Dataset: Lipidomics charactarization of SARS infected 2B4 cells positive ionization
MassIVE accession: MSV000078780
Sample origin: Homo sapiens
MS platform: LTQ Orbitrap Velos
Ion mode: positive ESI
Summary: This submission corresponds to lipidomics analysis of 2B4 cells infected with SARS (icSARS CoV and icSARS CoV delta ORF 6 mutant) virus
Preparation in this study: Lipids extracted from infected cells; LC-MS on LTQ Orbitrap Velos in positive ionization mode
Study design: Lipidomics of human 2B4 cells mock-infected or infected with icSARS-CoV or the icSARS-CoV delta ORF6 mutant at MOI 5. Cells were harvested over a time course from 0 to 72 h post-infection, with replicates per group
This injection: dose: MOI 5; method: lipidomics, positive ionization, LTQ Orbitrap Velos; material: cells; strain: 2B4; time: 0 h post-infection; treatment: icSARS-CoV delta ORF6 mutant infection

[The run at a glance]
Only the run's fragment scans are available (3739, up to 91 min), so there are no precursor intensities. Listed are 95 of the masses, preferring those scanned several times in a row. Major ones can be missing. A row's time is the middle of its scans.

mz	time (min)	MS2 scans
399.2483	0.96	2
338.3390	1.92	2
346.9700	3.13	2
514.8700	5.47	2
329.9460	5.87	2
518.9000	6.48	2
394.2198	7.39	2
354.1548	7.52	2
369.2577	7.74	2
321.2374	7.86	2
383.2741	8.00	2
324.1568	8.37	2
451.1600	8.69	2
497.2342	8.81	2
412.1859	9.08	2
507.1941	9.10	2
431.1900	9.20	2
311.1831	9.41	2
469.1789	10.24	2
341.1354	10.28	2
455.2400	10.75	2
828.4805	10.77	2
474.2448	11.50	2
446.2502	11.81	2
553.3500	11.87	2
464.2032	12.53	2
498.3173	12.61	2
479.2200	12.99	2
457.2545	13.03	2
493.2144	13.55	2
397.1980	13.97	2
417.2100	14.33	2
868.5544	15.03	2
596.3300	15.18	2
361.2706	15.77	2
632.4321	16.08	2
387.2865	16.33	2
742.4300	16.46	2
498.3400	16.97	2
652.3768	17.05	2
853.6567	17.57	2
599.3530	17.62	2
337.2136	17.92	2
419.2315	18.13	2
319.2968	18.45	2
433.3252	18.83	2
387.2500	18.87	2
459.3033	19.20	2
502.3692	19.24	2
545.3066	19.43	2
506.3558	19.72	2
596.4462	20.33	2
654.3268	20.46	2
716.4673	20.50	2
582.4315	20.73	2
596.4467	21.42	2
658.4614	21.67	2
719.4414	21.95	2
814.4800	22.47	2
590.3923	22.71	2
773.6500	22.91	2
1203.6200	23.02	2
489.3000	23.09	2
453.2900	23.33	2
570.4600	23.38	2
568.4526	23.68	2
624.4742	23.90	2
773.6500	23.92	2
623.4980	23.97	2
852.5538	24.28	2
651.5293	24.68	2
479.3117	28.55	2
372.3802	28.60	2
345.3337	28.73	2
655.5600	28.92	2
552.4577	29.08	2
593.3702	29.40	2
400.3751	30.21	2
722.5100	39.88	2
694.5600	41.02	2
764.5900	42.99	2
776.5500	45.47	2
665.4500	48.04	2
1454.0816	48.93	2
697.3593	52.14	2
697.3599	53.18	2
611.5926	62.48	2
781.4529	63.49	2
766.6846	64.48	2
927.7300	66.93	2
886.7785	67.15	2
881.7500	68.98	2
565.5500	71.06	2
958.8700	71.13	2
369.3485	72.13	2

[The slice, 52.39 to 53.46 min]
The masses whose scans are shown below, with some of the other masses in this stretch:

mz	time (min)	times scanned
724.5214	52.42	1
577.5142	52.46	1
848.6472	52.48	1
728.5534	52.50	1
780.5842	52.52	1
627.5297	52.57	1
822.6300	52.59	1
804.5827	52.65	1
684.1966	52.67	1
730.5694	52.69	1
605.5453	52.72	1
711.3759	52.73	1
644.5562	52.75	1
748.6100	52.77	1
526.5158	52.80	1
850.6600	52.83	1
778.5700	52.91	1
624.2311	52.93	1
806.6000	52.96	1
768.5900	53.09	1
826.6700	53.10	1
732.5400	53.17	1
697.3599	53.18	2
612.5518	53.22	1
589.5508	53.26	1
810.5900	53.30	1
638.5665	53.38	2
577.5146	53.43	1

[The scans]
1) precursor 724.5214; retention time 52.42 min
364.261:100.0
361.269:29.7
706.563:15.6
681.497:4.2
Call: Best ion formula, uncertain: C41H75NO7P+. (p = 0.88).
Annotated peaks: 364.261: C25H34NO+

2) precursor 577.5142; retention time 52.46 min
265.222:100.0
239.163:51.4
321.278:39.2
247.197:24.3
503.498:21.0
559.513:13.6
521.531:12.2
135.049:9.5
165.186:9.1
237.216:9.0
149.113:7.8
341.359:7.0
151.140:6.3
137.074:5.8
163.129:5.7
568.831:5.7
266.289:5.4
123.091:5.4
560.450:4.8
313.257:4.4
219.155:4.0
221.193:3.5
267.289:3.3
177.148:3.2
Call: Ion formula C37H69O4+; adduct and structure open. This scan alone may not settle the call.

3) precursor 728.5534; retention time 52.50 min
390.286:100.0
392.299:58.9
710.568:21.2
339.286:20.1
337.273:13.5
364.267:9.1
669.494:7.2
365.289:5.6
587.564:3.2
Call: Ion formula C41H79NO7P+; adduct and structure open. (p = 0.99).
Annotated peaks: 337.273: C24H35N+• | 339.286: C21H39O3+

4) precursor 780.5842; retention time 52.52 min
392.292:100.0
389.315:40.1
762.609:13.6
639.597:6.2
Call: Best ion formula, uncertain: C45H83NO7P+. (p = 0.82).
Annotated peaks: 389.315: C22H46O3P+ | 392.292: C27H38NO+

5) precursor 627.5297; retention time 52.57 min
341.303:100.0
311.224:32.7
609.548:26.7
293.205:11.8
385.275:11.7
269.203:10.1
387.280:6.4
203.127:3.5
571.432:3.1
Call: Best ion formula, uncertain: C41H71O4+.
Annotated peaks: 341.303: C21H41O3+

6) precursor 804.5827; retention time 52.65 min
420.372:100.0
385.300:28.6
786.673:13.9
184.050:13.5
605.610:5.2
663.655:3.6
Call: Best ion formula, uncertain: C47H83NO7P+. This scan alone may not settle the call. (p = 0.79)

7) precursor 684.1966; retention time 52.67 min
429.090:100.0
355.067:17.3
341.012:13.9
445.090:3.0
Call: Likely siloxane background ion. This scan alone may not settle the call. (p = 0.93)

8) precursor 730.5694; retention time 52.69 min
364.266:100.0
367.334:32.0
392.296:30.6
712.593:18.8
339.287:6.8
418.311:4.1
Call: Best ion formula, uncertain: C41H81NO7P+.

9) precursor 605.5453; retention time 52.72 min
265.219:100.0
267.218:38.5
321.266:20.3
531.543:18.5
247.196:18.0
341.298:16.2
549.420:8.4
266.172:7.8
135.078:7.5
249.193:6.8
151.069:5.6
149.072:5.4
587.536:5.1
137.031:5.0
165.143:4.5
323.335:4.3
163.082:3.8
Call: Best ion formula, uncertain: C39H73O4+.

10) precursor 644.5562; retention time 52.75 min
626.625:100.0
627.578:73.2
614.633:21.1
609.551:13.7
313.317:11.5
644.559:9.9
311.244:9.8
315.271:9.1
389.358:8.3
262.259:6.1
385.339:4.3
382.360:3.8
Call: Likely inorganic or metal-containing ion. (p = 0.80)

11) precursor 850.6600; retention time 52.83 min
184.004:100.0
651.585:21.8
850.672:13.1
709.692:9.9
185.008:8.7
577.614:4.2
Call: Best ion formula, uncertain: C50H93NO7P+.

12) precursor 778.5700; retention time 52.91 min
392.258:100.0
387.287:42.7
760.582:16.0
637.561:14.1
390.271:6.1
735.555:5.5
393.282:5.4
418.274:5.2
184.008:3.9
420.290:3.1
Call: Best ion formula, uncertain: C45H81NO7P+.

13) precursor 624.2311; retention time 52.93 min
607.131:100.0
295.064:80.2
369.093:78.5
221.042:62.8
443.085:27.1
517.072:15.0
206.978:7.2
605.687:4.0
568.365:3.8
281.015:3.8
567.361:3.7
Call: Likely siloxane background ion. This scan alone may not settle the call. (p = 0.93)

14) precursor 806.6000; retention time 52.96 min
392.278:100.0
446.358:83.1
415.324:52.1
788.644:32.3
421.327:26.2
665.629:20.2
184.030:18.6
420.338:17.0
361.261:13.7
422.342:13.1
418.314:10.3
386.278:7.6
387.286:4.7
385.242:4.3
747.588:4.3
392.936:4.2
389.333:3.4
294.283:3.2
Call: Best ion formula, uncertain: C47H85NO7P+. (p = 0.73).
Annotated peaks: 386.278: C21H41NO3P+ | 387.286: C25H39O3+ | 392.278: C23H38NO4+ | 421.327: C26H45O4+ | 446.358: C28H48NO3+

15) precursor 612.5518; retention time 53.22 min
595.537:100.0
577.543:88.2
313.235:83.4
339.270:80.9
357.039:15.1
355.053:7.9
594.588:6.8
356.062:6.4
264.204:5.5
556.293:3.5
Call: Best ion formula, uncertain: C37H74NO5+. This scan alone may not settle the call.

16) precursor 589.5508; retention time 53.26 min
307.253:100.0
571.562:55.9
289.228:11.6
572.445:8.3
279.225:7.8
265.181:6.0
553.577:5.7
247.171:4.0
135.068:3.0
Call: Ion formula C39H73O3+; adduct and structure open. This scan alone may not settle the call. Some main peaks are unassigned, so the spectrum may be mixed.

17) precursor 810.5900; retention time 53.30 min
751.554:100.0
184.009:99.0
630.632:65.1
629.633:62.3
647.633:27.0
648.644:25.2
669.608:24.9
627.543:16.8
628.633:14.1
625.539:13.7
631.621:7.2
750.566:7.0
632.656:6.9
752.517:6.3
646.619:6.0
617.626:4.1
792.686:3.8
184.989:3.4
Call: Best ion formula, uncertain: C46H85NO8P+. This scan alone may not settle the call.

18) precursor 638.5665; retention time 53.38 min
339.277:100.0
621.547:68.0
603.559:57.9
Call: Ion formula C39H76NO5+; adduct and structure open. This scan alone may not settle the call.

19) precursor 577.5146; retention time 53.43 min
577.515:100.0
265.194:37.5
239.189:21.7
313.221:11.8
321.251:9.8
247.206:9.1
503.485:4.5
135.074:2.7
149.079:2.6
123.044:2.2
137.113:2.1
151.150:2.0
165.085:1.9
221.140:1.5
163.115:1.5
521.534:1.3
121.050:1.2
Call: Ion formula C37H69O4+; adduct and structure open. This scan alone may not settle the call.

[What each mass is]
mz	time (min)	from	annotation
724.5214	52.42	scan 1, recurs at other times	tentatively C41H75NO7P+ (perhaps background, or a peak's tail)
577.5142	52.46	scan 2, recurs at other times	probably C37H69O4+ (perhaps background, or a peak's tail)
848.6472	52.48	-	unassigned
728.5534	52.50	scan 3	C41H79NO7P+
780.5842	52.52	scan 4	tentatively C45H83NO7P+
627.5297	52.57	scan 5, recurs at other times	tentatively C41H71O4+ (perhaps background, or a peak's tail)
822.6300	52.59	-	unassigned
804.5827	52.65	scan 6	tentatively C47H83NO7P+
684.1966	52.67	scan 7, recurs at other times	probably a siloxane background ion (perhaps background, or a peak's tail)
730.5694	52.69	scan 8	tentatively C41H81NO7P+
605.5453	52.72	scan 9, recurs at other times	tentatively C39H73O4+ (perhaps background, or a peak's tail)
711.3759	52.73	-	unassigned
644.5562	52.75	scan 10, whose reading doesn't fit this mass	unassigned
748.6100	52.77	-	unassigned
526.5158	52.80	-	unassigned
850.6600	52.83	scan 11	tentatively C50H93NO7P+
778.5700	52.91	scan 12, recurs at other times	tentatively C45H81NO7P+ (perhaps background, or a peak's tail)
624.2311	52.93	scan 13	probably a siloxane background ion
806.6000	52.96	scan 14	tentatively C47H85NO7P+
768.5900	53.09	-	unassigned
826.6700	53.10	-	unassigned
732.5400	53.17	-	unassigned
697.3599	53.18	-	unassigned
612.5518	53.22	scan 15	tentatively C37H74NO5+
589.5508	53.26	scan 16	probably C39H73O3+ (the spectrum may be mixed)
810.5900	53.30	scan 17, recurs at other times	tentatively C46H85NO8P+ (perhaps background, or a peak's tail)
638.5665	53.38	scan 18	probably C39H76NO5+
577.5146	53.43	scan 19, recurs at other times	probably C37H69O4+ (perhaps background, or a peak's tail)